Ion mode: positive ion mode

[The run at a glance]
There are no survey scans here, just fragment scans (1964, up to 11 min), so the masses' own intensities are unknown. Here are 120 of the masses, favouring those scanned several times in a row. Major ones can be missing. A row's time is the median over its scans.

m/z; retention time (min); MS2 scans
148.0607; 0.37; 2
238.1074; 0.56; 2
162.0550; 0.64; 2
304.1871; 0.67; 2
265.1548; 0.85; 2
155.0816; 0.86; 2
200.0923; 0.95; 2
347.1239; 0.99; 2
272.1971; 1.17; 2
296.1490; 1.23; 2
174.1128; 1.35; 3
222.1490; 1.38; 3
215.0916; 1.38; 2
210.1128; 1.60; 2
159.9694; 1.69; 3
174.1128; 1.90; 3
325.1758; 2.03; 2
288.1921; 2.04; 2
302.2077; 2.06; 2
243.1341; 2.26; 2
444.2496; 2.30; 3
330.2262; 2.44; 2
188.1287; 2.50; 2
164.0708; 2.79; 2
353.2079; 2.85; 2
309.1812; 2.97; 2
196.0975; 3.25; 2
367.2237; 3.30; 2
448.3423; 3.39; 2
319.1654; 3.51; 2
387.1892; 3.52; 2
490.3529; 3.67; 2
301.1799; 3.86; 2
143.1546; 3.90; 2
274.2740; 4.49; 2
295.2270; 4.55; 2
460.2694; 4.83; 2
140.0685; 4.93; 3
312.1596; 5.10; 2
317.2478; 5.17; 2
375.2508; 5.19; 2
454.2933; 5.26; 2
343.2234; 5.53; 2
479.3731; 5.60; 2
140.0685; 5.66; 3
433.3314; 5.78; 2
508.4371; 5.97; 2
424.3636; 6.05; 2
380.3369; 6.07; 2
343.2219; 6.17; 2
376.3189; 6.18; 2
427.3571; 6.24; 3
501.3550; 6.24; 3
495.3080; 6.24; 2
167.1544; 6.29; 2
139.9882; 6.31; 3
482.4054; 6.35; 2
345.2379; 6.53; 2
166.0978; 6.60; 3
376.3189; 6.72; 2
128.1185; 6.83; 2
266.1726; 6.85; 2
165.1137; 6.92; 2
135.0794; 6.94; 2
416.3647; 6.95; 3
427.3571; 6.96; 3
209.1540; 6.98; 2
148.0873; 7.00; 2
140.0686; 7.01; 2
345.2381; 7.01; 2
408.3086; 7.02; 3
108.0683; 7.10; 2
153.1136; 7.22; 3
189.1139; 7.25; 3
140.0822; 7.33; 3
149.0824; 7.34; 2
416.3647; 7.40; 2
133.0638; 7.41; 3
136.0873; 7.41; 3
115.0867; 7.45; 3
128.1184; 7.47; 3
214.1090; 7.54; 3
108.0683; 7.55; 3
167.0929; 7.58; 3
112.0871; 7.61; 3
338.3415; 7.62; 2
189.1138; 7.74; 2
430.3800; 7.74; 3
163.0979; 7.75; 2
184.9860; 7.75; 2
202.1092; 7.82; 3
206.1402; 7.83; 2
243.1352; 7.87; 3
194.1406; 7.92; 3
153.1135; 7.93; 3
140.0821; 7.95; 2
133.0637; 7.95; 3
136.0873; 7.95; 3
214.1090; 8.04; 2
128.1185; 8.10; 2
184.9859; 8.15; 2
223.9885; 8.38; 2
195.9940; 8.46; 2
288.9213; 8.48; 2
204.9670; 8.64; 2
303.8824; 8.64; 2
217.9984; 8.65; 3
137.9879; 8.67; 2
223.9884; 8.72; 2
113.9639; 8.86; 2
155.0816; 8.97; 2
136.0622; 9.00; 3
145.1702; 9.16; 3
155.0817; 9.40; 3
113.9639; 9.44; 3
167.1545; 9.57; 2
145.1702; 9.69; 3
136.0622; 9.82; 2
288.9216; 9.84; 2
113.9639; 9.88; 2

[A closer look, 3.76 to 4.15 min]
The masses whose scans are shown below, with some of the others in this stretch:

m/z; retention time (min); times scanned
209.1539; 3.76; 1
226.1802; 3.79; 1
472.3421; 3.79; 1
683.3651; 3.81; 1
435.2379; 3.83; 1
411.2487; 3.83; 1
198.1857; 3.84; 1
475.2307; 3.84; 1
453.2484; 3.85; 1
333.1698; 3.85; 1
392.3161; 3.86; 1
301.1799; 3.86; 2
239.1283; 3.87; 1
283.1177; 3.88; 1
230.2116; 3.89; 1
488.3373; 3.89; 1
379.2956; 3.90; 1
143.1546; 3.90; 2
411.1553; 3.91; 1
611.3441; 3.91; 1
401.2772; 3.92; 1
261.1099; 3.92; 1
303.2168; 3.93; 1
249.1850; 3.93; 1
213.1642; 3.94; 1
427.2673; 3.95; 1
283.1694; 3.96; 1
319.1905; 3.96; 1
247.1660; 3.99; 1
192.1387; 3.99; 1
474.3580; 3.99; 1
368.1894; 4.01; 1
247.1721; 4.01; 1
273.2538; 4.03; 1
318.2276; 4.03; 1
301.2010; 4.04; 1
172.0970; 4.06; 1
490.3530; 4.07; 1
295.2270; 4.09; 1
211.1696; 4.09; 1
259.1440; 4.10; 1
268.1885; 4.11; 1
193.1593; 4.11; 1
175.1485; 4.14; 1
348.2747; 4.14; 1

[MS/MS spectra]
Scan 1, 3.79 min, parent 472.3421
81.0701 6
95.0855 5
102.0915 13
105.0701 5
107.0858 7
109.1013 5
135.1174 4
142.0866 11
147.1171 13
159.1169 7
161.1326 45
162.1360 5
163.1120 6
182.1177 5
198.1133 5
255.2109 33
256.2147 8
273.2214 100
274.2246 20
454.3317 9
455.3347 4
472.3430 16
The ion is C29H46NO4+. Confidence 0.99.
Fragment ions: m/z 472.3430 C29H46NO4+ precursor; m/z 454.3317 C29H44NO3+; m/z 273.2214 C19H29O+; m/z 255.2109 C19H27+; m/z 198.1133 C10H16NO3+; m/z 182.1177 C10H16NO2+; m/z 163.1120 C11H15O+; m/z 161.1326 C12H17+; m/z 159.1169 C12H15+; m/z 147.1171 C11H15+; m/z 142.0866 C7H12NO2+; m/z 135.1174 C10H15+; m/z 109.1013 C8H13+; m/z 107.0858 C8H11+; m/z 105.0701 C8H9+; m/z 102.0915 C5H12NO+; m/z 95.0855 C7H11+; m/z 81.0701 C6H9+

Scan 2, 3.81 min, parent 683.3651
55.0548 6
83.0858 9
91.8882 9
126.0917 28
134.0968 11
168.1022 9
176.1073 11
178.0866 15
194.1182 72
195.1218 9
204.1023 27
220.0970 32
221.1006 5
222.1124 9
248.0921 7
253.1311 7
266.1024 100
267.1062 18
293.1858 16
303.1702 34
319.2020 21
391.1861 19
Fragments with one fitting formula: 168.1022 C9H14NO2+, 134.0968 C9H12N+, 126.0917 C7H12NO+, 83.0858 C6H11+, 55.0548 C4H7+. Formula: undetermined. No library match.

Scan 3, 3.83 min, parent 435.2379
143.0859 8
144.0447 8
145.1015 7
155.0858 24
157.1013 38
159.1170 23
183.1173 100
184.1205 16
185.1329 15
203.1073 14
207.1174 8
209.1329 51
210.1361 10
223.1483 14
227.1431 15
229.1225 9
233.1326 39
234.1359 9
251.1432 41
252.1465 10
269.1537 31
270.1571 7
Ion C24H35O7+, likely [M+H]+ of C24H34O7; structure open. Confidence 0.88.
Fragment ions: m/z 269.1537 C18H21O2+; m/z 233.1326 C18H17+; m/z 229.1225 C15H17O2+; m/z 227.1431 C16H19O+; m/z 223.1483 C17H19+; m/z 209.1329 C16H17+; m/z 207.1174 C16H15+; m/z 203.1073 C13H15O2+; m/z 185.1329 C14H17+; m/z 183.1173 C14H15+; m/z 159.1170 C12H15+; m/z 157.1013 C12H13+; m/z 155.0858 C12H11+; m/z 145.1015 C11H13+; m/z 143.0859 C11H11+
Possible structures (probability): CCC(C)C(=O)OC1CC(C(=O)O)C=C2C=CC(C)C(CCC(O)CC(O)CC(=O)O)C21 as [M+H-H2O]+ (0.13); CCC(C)C(=O)OC1CC(C(=O)O)C=C2C=CC(C)C(CCC3CC(O)CC(=O)O3)C21 as [M+H]+ (in silico) (0.08); none of these (0.79)

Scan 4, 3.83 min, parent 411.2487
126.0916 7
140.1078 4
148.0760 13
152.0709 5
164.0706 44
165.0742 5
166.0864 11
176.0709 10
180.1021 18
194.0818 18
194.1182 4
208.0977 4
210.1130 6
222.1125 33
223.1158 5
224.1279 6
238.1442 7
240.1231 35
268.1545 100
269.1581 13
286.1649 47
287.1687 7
Ion C21H35N2O6+, likely [M+H]+ of C21H34N2O6; structure open. Confidence 0.90.
Fragment ions: m/z 286.1649 C14H24NO5+; m/z 268.1545 C14H22NO4+; m/z 240.1231 C12H18NO4+; m/z 238.1442 C13H20NO3+; m/z 224.1279 C12H18NO3+; m/z 222.1125 C12H16NO3+; m/z 210.1130 C11H16NO3+; m/z 208.0977 C11H14NO3+; m/z 194.1182 C11H16NO2+; m/z 194.0818 C10H12NO3+; m/z 180.1021 C10H14NO2+; m/z 176.0709 C10H10NO2+; m/z 166.0864 C9H12NO2+; m/z 164.0706 C9H10NO2+; m/z 152.0709 C8H10NO2+; m/z 148.0760 C9H10NO+; m/z 140.1078 C8H14NO+; m/z 126.0916 C7H12NO+

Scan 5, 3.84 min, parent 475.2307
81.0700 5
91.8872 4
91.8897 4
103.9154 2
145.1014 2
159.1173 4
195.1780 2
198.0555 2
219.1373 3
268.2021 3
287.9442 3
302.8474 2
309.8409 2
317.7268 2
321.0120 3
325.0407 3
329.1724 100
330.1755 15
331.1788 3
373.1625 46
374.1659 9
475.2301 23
Ion C24H36NaO8+, likely [M+Na]+ of C24H36O8; structure open. Confidence 0.97.
Fragment ions: m/z 475.2301 C24H36NaO8+ precursor; m/z 373.1625 C19H26NaO6+; m/z 329.1724 C18H26NaO4+; m/z 81.0700 C6H9+
Possible structures for C24H36O8 [M+Na]+ (probability): CCC(C)C(=O)OC1CC(C(=O)O)C=C2C=CC(C)C(CCC(O)CC(O)CC(=O)O)C21 (0.43); CCC(C)C(=O)OC1CC(O)C=C2C=CC(C)C(CCC(O)CC(O)C(C=O)C(=O)O)C21 (0.06); none of these (0.51)

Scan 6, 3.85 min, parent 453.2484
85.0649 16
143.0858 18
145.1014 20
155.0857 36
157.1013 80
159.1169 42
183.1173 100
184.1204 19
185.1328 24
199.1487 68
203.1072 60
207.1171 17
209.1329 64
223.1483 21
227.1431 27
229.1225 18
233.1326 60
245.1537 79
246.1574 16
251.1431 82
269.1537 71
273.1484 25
Appears at about the same time as scan 5, and together they fit one molecule, C24H36O8, as [M+Na]+ there and [M+H]+ here. The ion is then C24H37O8+.
Fragment ions: m/z 273.1484 C17H21O3+; m/z 245.1537 C16H21O2+; m/z 233.1326 C18H17+; m/z 229.1225 C15H17O2+; m/z 227.1431 C16H19O+; m/z 223.1483 C17H19+; m/z 209.1329 C16H17+; m/z 207.1171 C16H15+; m/z 203.1072 C13H15O2+; m/z 199.1487 C15H19+; m/z 185.1328 C14H17+; m/z 183.1173 C14H15+; m/z 159.1169 C12H15+; m/z 157.1013 C12H13+; m/z 155.0857 C12H11+; m/z 145.1014 C11H13+; m/z 143.0858 C11H11+; m/z 85.0649 C5H9O+
Possible structures for C24H36O8 [M+H]+ (probability): CCC(C)C(=O)OC1CC(C(=O)O)C=C2C=CC(C)C(CCC(O)CC(O)CC(=O)O)C21 (0.44); CCC(C)C(=O)OC1(O)C2C(=CC(C)C1(O)O)C=CC(C)C2CCC1CC(O)CC(=O)O1 (0.04); none of these (0.52)

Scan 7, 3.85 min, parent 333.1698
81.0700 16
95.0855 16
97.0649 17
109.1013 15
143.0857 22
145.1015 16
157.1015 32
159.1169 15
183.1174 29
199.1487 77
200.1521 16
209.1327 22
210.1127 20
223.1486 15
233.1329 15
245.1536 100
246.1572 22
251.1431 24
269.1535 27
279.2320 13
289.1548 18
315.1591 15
The ion is C19H25O5+. Confidence 0.99.
Fragment ions: m/z 315.1591 C19H23O4+; m/z 269.1535 C18H21O2+; m/z 251.1431 C18H19O+; m/z 245.1536 C16H21O2+; m/z 233.1329 C18H17+; m/z 223.1486 C17H19+; m/z 209.1327 C16H17+; m/z 199.1487 C15H19+; m/z 183.1174 C14H15+; m/z 159.1169 C12H15+; m/z 157.1015 C12H13+; m/z 145.1015 C11H13+; m/z 143.0857 C11H11+; m/z 109.1013 C8H13+; m/z 97.0649 C6H9O+; m/z 95.0855 C7H11+; m/z 81.0700 C6H9+

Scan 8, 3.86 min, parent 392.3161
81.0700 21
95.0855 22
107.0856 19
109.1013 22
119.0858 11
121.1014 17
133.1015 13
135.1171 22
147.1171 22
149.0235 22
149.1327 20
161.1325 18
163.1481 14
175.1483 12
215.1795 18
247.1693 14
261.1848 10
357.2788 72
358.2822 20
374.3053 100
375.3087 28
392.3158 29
The ion is C24H42NO3+. Confidence 1.00. Class: Steroids and steroid derivatives.
Fragment ions: m/z 392.3158 C24H42NO3+ precursor; m/z 374.3053 C24H40NO2+; m/z 357.2788 C24H37O2+; m/z 261.1848 C17H25O2+; m/z 247.1693 C16H23O2+; m/z 215.1795 C16H23+; m/z 175.1483 C13H19+; m/z 163.1481 C12H19+; m/z 161.1325 C12H17+; m/z 149.1327 C11H17+; m/z 149.0235 C8H5O3+; m/z 147.1171 C11H15+; m/z 135.1171 C10H15+; m/z 133.1015 C10H13+; m/z 121.1014 C9H13+; m/z 119.0858 C9H11+; m/z 109.1013 C8H13+; m/z 107.0856 C8H11+; m/z 95.0855 C7H11+; m/z 81.0700 C6H9+

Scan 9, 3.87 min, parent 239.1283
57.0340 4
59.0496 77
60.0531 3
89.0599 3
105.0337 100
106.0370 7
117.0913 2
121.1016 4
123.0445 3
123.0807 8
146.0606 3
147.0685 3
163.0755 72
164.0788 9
Ion C13H19O4+, likely [M+H]+ of C13H18O4; structure open. Confidence 0.96.
Fragment ions: m/z 163.0755 C10H11O2+; m/z 123.0807 C8H11O+; m/z 121.1016 C9H13+; m/z 105.0337 C7H5O+; m/z 59.0496 C3H7O+
Possible structures for C13H18O4 [M+H]+ (probability): 2-[2-(2-methoxyethoxy)ethoxy]-1-phenylethanone, COCCOCCOCC(=O)c1ccccc1 (0.14); 1-(2-hydroxypropoxy)propan-2-yl benzoate, CC(O)COCC(C)OC(=O)c1ccccc1 (0.09); none of these (0.77)

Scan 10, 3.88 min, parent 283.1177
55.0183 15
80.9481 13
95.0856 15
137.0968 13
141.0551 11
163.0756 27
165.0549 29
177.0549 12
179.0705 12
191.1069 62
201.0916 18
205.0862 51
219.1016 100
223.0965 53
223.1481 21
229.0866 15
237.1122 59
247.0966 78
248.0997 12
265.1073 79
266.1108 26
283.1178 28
Ion C14H19O6+, likely [M+H]+ of C14H18O6; structure open. Confidence 0.94.
Fragment ions: m/z 283.1178 C14H19O6+ precursor; m/z 265.1073 C14H17O5+; m/z 247.0966 C14H15O4+; m/z 237.1122 C13H17O4+; m/z 229.0866 C14H13O3+; m/z 223.0965 C12H15O4+; m/z 219.1016 C13H15O3+; m/z 205.0862 C12H13O3+; m/z 201.0916 C13H13O2+; m/z 191.1069 C12H15O2+; m/z 179.0705 C10H11O3+; m/z 177.0549 C10H9O3+; m/z 165.0549 C9H9O3+; m/z 163.0756 C10H11O2+; m/z 141.0551 C7H9O3+; m/z 137.0968 C9H13O+; m/z 95.0856 C7H11+; m/z 55.0183 C3H3O+

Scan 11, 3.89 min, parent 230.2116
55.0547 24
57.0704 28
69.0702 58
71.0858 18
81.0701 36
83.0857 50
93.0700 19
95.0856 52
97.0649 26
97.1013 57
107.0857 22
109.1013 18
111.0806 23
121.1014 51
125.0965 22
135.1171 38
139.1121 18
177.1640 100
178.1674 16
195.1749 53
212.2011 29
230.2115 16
The ion is C13H28NO2+. Confidence 0.99. Class: Fatty Acyls.
Fragment ions: m/z 230.2115 C13H28NO2+ precursor; m/z 212.2011 C13H26NO+; m/z 195.1749 C13H23O+; m/z 177.1640 C13H21+; m/z 135.1171 C10H15+; m/z 125.0965 C8H13O+; m/z 121.1014 C9H13+; m/z 111.0806 C7H11O+; m/z 109.1013 C8H13+; m/z 107.0857 C8H11+; m/z 97.1013 C7H13+; m/z 97.0649 C6H9O+; m/z 95.0856 C7H11+; m/z 93.0700 C7H9+; m/z 83.0857 C6H11+; m/z 81.0701 C6H9+; m/z 71.0858 C5H11+; m/z 69.0702 C5H9+; m/z 57.0704 C4H9+; m/z 55.0547 C4H7+

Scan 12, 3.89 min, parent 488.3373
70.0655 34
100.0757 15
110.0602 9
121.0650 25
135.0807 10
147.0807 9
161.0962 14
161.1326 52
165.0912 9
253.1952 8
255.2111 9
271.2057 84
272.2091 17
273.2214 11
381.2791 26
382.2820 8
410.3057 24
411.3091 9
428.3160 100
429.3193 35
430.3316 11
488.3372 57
The ion is C29H46NO5+. Confidence 1.00. Class: Steroids and steroid derivatives.
Fragment ions: m/z 488.3372 C29H46NO5+ precursor; m/z 430.3316 C27H44NO3+; m/z 428.3160 C27H42NO3+; m/z 410.3057 C27H40NO2+; m/z 381.2791 C26H37O2+; m/z 273.2214 C19H29O+; m/z 271.2057 C19H27O+; m/z 255.2111 C19H27+; m/z 253.1952 C19H25+; m/z 165.0912 C10H13O2+; m/z 161.1326 C12H17+; m/z 161.0962 C11H13O+; m/z 147.0807 C10H11O+; m/z 135.0807 C9H11O+; m/z 121.0650 C8H9O+; m/z 110.0602 C6H8NO+; m/z 100.0757 C5H10NO+; m/z 70.0655 C4H8N+

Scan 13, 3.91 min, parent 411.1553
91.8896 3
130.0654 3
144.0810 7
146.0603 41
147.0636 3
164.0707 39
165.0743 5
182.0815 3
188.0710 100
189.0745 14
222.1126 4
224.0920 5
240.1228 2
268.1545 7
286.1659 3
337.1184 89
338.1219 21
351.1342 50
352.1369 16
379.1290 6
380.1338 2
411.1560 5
The ion is C22H23N2O6+. Confidence 0.99.
Fragment ions: m/z 411.1560 C22H23N2O6+ precursor; m/z 379.1290 C21H19N2O5+; m/z 351.1342 C20H19N2O4+; m/z 337.1184 C19H17N2O4+; m/z 224.0920 C11H14NO4+; m/z 188.0710 C11H10NO2+; m/z 164.0707 C9H10NO2+; m/z 146.0603 C9H8NO+; m/z 144.0810 C10H10N+

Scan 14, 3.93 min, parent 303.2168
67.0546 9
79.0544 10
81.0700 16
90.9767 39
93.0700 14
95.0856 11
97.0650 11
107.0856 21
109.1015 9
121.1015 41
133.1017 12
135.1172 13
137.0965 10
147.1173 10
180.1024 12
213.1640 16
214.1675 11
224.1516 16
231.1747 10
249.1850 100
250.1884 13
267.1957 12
Ion C16H31O5+, likely [M+H]+ of C16H30O5; structure open. Confidence 0.97. Class: Fatty Acyls.
Fragment ions: m/z 267.1957 C16H27O3+; m/z 249.1850 C16H25O2+; m/z 231.1747 C16H23O+; m/z 213.1640 C16H21+; m/z 147.1173 C11H15+; m/z 137.0965 C9H13O+; m/z 135.1172 C10H15+; m/z 133.1017 C10H13+; m/z 121.1015 C9H13+; m/z 109.1015 C8H13+; m/z 107.0856 C8H11+; m/z 97.0650 C6H9O+; m/z 95.0856 C7H11+; m/z 93.0700 C7H9+; m/z 81.0700 C6H9+; m/z 79.0544 C6H7+; m/z 67.0546 C5H7+

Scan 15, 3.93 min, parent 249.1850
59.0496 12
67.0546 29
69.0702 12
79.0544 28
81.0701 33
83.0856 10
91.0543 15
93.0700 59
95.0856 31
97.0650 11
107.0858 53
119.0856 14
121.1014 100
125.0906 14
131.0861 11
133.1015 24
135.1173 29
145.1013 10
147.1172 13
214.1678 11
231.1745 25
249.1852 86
The ion is C16H25O2+. Confidence 1.00.
Fragment ions: m/z 249.1852 C16H25O2+ precursor; m/z 231.1745 C16H23O+; m/z 147.1172 C11H15+; m/z 145.1013 C11H13+; m/z 135.1173 C10H15+; m/z 133.1015 C10H13+; m/z 131.0861 C10H11+; m/z 121.1014 C9H13+; m/z 119.0856 C9H11+; m/z 107.0858 C8H11+; m/z 97.0650 C6H9O+; m/z 95.0856 C7H11+; m/z 93.0700 C7H9+; m/z 91.0543 C7H7+; m/z 83.0856 C6H11+; m/z 81.0701 C6H9+; m/z 79.0544 C6H7+; m/z 69.0702 C5H9+; m/z 67.0546 C5H7+; m/z 59.0496 C3H7O+

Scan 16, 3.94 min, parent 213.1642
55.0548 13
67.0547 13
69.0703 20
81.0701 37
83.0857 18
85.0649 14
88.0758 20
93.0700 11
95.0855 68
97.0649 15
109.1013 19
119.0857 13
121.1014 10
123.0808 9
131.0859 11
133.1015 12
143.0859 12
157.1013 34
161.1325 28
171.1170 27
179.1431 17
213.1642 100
Tentative composition C16H21+. Confidence 0.63.
Fragment ions: m/z 213.1642 C16H21+ precursor; m/z 171.1170 C13H15+; m/z 161.1325 C12H17+; m/z 157.1013 C12H13+; m/z 143.0859 C11H11+; m/z 133.1015 C10H13+; m/z 131.0859 C10H11+; m/z 121.1014 C9H13+; m/z 119.0857 C9H11+; m/z 109.1013 C8H13+; m/z 95.0855 C7H11+; m/z 93.0700 C7H9+; m/z 83.0857 C6H11+; m/z 81.0701 C6H9+; m/z 69.0703 C5H9+; m/z 67.0547 C5H7+; m/z 55.0548 C4H7+

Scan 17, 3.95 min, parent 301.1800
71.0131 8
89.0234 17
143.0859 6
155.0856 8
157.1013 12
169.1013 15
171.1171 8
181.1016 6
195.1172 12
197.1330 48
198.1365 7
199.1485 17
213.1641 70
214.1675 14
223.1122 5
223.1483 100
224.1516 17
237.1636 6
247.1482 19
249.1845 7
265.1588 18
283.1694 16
The ion is C19H25O3+. Confidence 1.00.
Fragment ions: m/z 283.1694 C19H23O2+; m/z 265.1588 C19H21O+; m/z 247.1482 C19H19+; m/z 237.1636 C18H21+; m/z 223.1483 C17H19+; m/z 223.1122 C16H15O+; m/z 213.1641 C16H21+; m/z 199.1485 C15H19+; m/z 197.1330 C15H17+; m/z 195.1172 C15H15+; m/z 181.1016 C14H13+; m/z 171.1171 C13H15+; m/z 169.1013 C13H13+; m/z 157.1013 C12H13+; m/z 155.0856 C12H11+; m/z 143.0859 C11H11+; m/z 89.0234 C3H5O3+; m/z 71.0131 C3H3O2+

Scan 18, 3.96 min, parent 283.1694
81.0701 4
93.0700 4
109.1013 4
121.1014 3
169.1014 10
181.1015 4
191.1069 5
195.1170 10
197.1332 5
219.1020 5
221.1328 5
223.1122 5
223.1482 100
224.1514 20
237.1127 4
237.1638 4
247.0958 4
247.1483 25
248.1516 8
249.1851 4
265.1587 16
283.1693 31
The ion is C19H23O2+. Confidence 1.00.
Fragment ions: m/z 283.1693 C19H23O2+ precursor; m/z 265.1587 C19H21O+; m/z 247.1483 C19H19+; m/z 223.1482 C17H19+; m/z 223.1122 C16H15O+; m/z 221.1328 C17H17+; m/z 197.1332 C15H17+; m/z 195.1170 C15H15+; m/z 191.1069 C12H15O2+; m/z 181.1015 C14H13+; m/z 169.1014 C13H13+; m/z 109.1013 C8H13+

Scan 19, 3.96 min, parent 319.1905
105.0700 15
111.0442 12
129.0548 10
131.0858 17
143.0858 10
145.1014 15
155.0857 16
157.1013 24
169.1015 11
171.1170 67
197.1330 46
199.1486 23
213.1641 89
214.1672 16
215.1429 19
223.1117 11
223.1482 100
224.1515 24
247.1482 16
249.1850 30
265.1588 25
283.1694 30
Ion C19H27O4+, likely [M+H]+ of C19H26O4; structure open. Confidence 0.95.
Fragment ions: m/z 283.1694 C19H23O2+; m/z 265.1588 C19H21O+; m/z 249.1850 C16H25O2+; m/z 247.1482 C19H19+; m/z 223.1482 C17H19+; m/z 223.1117 C16H15O+; m/z 215.1429 C15H19O+; m/z 213.1641 C16H21+; m/z 199.1486 C15H19+; m/z 197.1330 C15H17+; m/z 171.1170 C13H15+; m/z 169.1015 C13H13+; m/z 157.1013 C12H13+; m/z 155.0857 C12H11+; m/z 145.1014 C11H13+; m/z 143.0858 C11H11+; m/z 131.0858 C10H11+; m/z 129.0548 C6H9O3+; m/z 111.0442 C6H7O2+; m/z 105.0700 C8H9+

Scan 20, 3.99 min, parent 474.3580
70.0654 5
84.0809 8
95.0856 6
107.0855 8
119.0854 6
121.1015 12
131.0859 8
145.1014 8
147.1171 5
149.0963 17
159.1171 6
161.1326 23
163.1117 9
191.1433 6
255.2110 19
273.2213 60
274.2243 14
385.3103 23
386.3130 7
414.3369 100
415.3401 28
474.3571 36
The ion is C29H48NO4+. Confidence 1.00. Class: Steroids and steroid derivatives.
Fragment ions: m/z 474.3571 C29H48NO4+ precursor; m/z 414.3369 C27H44NO2+; m/z 385.3103 C26H41O2+; m/z 273.2213 C19H29O+; m/z 255.2110 C19H27+; m/z 191.1433 C13H19O+; m/z 163.1117 C11H15O+; m/z 161.1326 C12H17+; m/z 159.1171 C12H15+; m/z 149.0963 C10H13O+; m/z 147.1171 C11H15+; m/z 145.1014 C11H13+; m/z 131.0859 C10H11+; m/z 121.1015 C9H13+; m/z 119.0854 C9H11+; m/z 107.0855 C8H11+; m/z 95.0856 C7H11+; m/z 84.0809 C5H10N+; m/z 70.0654 C4H8N+

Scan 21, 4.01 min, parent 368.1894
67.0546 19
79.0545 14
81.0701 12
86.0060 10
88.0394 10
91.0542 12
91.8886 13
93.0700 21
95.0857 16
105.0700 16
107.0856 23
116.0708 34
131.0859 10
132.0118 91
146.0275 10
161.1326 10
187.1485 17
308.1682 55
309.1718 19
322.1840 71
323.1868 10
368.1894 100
Ion C19H30NO4S+, likely [M+H]+ of C19H29NO4S; structure open. Confidence 0.89.
Fragment ions: m/z 368.1894 C19H30NO4S+ precursor; m/z 322.1840 C18H28NO2S+; m/z 308.1682 C17H26NO2S+; m/z 187.1485 C14H19+; m/z 161.1326 C12H17+; m/z 146.0275 C5H8NO2S+; m/z 132.0118 C4H6NO2S+; m/z 131.0859 C10H11+; m/z 116.0708 C5H10NO2+; m/z 107.0856 C8H11+; m/z 105.0700 C8H9+; m/z 95.0857 C7H11+; m/z 93.0700 C7H9+; m/z 91.0542 C7H7+; m/z 88.0394 C3H6NO2+; m/z 86.0060 C3H4NS+; m/z 81.0701 C6H9+; m/z 79.0545 C6H7+; m/z 67.0546 C5H7+

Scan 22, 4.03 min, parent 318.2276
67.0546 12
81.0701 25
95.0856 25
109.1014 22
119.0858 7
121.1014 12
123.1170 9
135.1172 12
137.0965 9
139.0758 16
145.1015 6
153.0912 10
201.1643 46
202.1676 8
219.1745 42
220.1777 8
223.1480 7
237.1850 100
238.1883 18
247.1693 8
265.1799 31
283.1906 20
The ion is C16H32NO5+. Confidence 1.00.
Fragment ions: m/z 283.1906 C16H27O4+; m/z 265.1799 C16H25O3+; m/z 247.1693 C16H23O2+; m/z 237.1850 C15H25O2+; m/z 219.1745 C15H23O+; m/z 201.1643 C15H21+; m/z 153.0912 C9H13O2+; m/z 145.1015 C11H13+; m/z 139.0758 C8H11O2+; m/z 137.0965 C9H13O+; m/z 135.1172 C10H15+; m/z 123.1170 C9H15+; m/z 121.1014 C9H13+; m/z 119.0858 C9H11+; m/z 109.1014 C8H13+; m/z 95.0856 C7H11+; m/z 81.0701 C6H9+; m/z 67.0546 C5H7+

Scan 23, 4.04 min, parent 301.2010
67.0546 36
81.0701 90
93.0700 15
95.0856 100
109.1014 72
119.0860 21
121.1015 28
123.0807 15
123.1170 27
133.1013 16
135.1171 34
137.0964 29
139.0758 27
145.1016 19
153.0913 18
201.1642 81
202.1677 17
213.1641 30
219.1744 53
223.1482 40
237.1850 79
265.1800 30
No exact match. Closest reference: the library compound, O=C(O)CCCCCCCCCCC(=O)CCCCC(=O)O ([M+H]+ 315.2166), shifted by -14.0157 (-CH2). Likely C16H28O5, observed as [M+H]+. The link is tentative.
Fragment ions: m/z 265.1800 C16H25O3+; m/z 237.1850 C15H25O2+; m/z 219.1744 C15H23O+; m/z 201.1642 C15H21+; m/z 145.1016 C11H13+; m/z 137.0964 C9H13O+; m/z 135.1171 C10H15+; m/z 133.1013 C10H13+; m/z 123.1170 C9H15+; m/z 123.0807 C8H11O+; m/z 121.1015 C9H13+; m/z 119.0860 C9H11+; m/z 109.1014 C8H13+; m/z 95.0856 C7H11+; m/z 93.0700 C7H9+; m/z 81.0701 C6H9+; m/z 67.0546 C5H7+

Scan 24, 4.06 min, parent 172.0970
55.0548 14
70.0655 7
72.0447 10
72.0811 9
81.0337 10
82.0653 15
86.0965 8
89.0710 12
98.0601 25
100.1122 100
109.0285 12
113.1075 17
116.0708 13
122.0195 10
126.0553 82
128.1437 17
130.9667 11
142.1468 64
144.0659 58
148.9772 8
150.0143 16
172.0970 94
Ion C8H14NO3+, likely [M+H]+ of C8H13NO3; structure open. Confidence 0.92.
Fragment ions: m/z 172.0970 C8H14NO3+ precursor; m/z 144.0659 C6H10NO3+; m/z 126.0553 C6H8NO2+; m/z 116.0708 C5H10NO2+; m/z 109.0285 C6H5O2+; m/z 100.1122 C6H14N+; m/z 98.0601 C5H8NO+; m/z 86.0965 C5H12N+; m/z 82.0653 C5H8N+; m/z 81.0337 C5H5O+; m/z 72.0811 C4H10N+; m/z 72.0447 C3H6NO+; m/z 70.0655 C4H8N+; m/z 55.0548 C4H7+
Possible structures for C8H13NO3 [M+H]+ (probability): ethyl 2-oxopiperidine-3-carboxylate, CCOC(=O)C1CCCNC1=O (0.20); none of these (0.80)

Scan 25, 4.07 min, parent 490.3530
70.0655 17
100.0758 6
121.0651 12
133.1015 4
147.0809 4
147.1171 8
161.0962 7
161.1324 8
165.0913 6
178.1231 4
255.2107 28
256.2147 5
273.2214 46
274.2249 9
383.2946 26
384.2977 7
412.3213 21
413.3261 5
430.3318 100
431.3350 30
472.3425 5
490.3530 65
The ion is C29H48NO5+. Confidence 1.00. Class: Steroids and steroid derivatives.
Fragment ions: m/z 490.3530 C29H48NO5+ precursor; m/z 472.3425 C29H46NO4+; m/z 430.3318 C27H44NO3+; m/z 412.3213 C27H42NO2+; m/z 383.2946 C26H39O2+; m/z 273.2214 C19H29O+; m/z 255.2107 C19H27+; m/z 178.1231 C11H16NO+; m/z 165.0913 C10H13O2+; m/z 161.1324 C12H17+; m/z 161.0962 C11H13O+; m/z 147.1171 C11H15+; m/z 147.0809 C10H11O+; m/z 133.1015 C10H13+; m/z 121.0651 C8H9O+; m/z 100.0758 C5H10NO+; m/z 70.0655 C4H8N+

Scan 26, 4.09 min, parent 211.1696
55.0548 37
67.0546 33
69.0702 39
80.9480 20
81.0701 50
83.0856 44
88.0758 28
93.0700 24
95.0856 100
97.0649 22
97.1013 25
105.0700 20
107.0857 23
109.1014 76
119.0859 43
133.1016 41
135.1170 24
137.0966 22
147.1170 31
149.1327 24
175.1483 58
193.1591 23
Likely the lipid FA 13:1;O (C13H24O3, [M+H-H2O]+). Confidence 0.72.
Fragment ions: m/z 193.1591 C13H21O+; m/z 175.1483 C13H19+; m/z 149.1327 C11H17+; m/z 147.1170 C11H15+; m/z 137.0966 C9H13O+; m/z 135.1170 C10H15+; m/z 133.1016 C10H13+; m/z 109.1014 C8H13+; m/z 107.0857 C8H11+; m/z 105.0700 C8H9+; m/z 97.1013 C7H13+; m/z 97.0649 C6H9O+; m/z 95.0856 C7H11+; m/z 93.0700 C7H9+; m/z 83.0856 C6H11+; m/z 81.0701 C6H9+; m/z 69.0702 C5H9+; m/z 67.0546 C5H7+; m/z 55.0548 C4H7+

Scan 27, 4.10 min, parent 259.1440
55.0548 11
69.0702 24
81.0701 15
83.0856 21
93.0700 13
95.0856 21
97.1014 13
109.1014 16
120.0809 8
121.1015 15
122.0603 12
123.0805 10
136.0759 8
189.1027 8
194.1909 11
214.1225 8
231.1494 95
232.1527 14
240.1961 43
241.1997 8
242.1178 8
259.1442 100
Tentative composition C15H19N2O2+. Confidence 0.57.
Fragment ions: m/z 259.1442 C15H19N2O2+ precursor; m/z 242.1178 C15H16NO2+; m/z 231.1494 C14H19N2O+; m/z 214.1225 C14H16NO+; m/z 189.1027 C11H13N2O+; m/z 136.0759 C8H10NO+; m/z 123.0805 C8H11O+; m/z 122.0603 C7H8NO+; m/z 121.1015 C9H13+; m/z 120.0809 C8H10N+; m/z 109.1014 C8H13+; m/z 97.1014 C7H13+; m/z 95.0856 C7H11+; m/z 93.0700 C7H9+; m/z 83.0856 C6H11+; m/z 81.0701 C6H9+; m/z 69.0702 C5H9+; m/z 55.0548 C4H7+

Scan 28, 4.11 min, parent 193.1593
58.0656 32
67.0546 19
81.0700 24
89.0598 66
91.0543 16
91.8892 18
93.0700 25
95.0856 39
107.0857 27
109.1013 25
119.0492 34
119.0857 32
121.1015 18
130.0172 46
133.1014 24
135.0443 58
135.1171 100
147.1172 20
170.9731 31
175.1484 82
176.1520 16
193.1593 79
Appears at about the same time as scan 26, and together they fit one molecule, C13H24O3, as [M+H-H2O]+ there and [M+H-2H2O]+ here. That would make the ion C13H21O+.
Fragment ions: m/z 193.1593 C13H21O+ precursor; m/z 175.1484 C13H19+; m/z 147.1172 C11H15+; m/z 135.1171 C10H15+; m/z 133.1014 C10H13+; m/z 121.1015 C9H13+; m/z 119.0857 C9H11+; m/z 109.1013 C8H13+; m/z 107.0857 C8H11+; m/z 95.0856 C7H11+; m/z 93.0700 C7H9+; m/z 91.0543 C7H7+; m/z 81.0700 C6H9+; m/z 67.0546 C5H7+

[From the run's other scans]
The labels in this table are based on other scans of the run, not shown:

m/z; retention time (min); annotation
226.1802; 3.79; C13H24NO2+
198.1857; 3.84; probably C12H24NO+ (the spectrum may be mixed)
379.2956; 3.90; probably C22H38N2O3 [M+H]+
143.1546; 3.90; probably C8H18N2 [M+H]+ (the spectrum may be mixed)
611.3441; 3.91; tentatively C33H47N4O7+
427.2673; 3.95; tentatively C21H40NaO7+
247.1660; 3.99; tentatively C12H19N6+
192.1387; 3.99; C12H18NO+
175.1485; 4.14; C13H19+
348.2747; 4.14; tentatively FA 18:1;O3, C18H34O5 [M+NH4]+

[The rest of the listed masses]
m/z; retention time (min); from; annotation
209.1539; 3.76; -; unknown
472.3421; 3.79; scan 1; C29H46NO4+
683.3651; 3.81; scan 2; unknown
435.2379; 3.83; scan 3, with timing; probably [M+H-H2O]+ of the molecule that gives 453.2484 (C24H36O8)
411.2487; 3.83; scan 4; probably C21H34N2O6 [M+H]+
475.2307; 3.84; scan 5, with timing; probably [M+Na]+ of the molecule that gives 453.2484 (C24H36O8)
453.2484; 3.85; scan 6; probably C24H36O8 [M+H]+
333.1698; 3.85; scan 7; C19H25O5+
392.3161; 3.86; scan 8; C24H42NO3+
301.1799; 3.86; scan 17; C19H25O3+
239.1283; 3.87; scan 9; probably C13H18O4 [M+H]+
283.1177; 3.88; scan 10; probably C14H18O6 [M+H]+
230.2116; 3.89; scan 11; C13H28NO2+
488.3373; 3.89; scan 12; C29H46NO5+
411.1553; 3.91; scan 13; C22H23N2O6+
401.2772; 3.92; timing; probably [M+Na]+ of the molecule that gives 379.2956 (C22H38N2O3)
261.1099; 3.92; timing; probably [M+Na]+ of the molecule that gives 239.1283 (C13H18O4)
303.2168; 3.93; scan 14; probably C16H30O5 [M+H]+
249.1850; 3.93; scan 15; C16H25O2+
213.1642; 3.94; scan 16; tentatively C16H21+
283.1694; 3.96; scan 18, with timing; probably [M+H-2H2O]+ of the molecule that gives 319.1905 (C19H26O4)
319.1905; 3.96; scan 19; probably C19H26O4 [M+H]+
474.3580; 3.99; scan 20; C29H48NO4+
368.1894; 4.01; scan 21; probably C19H29NO4S [M+H]+
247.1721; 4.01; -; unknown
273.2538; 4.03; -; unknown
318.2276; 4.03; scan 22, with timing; probably [M+NH4]+ of the molecule that gives 301.2010 (C16H28O5)
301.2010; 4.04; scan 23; probably C16H28O5 [M+H]+
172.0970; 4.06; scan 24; probably C8H13NO3 [M+H]+
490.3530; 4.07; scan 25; C29H48NO5+
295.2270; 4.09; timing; probably [M+H-2H2O]+ of the molecule that gives 348.2747 (tentatively FA 18:1;O3)
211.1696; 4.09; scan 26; likely FA 13:1;O, C13H24O3 [M+H-H2O]+
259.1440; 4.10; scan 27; tentatively C15H19N2O2+
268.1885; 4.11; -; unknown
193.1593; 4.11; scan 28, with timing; probably [M+H-2H2O]+ of the molecule that gives 211.1696 (likely FA 13:1;O)

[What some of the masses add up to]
- At 3.85 min, 3 masses probably come from one molecule, C24H36O8: 453.2484 [M+H]+, 475.2307 [M+Na]+ and 435.2379 [M+H-H2O]+.
- At 3.87 min, 2 masses probably come from one molecule, C13H18O4: 239.1283 [M+H]+ and 261.1099 [M+Na]+.
- At 3.90 min, 2 masses probably come from one molecule, C22H38N2O3: 379.2956 [M+H]+ and 401.2772 [M+Na]+.
- At 3.96 min, 2 masses probably come from one molecule, C19H26O4: 319.1905 [M+H]+ and 283.1694 [M+H-2H2O]+.
- At 4.04 min, 2 masses probably come from one molecule, C16H28O5: 301.2010 [M+H]+ and 318.2276 [M+NH4]+.
- At 4.09 min, 2 masses probably come from one molecule, likely FA 13:1;O (C13H24O3): 211.1696 [M+H-H2O]+ and 193.1593 [M+H-2H2O]+.
- At 4.14 min, 2 masses probably come from one molecule, tentatively FA 18:1;O3 (C18H34O5): 348.2747 [M+NH4]+ and 295.2270 [M+H-2H2O]+.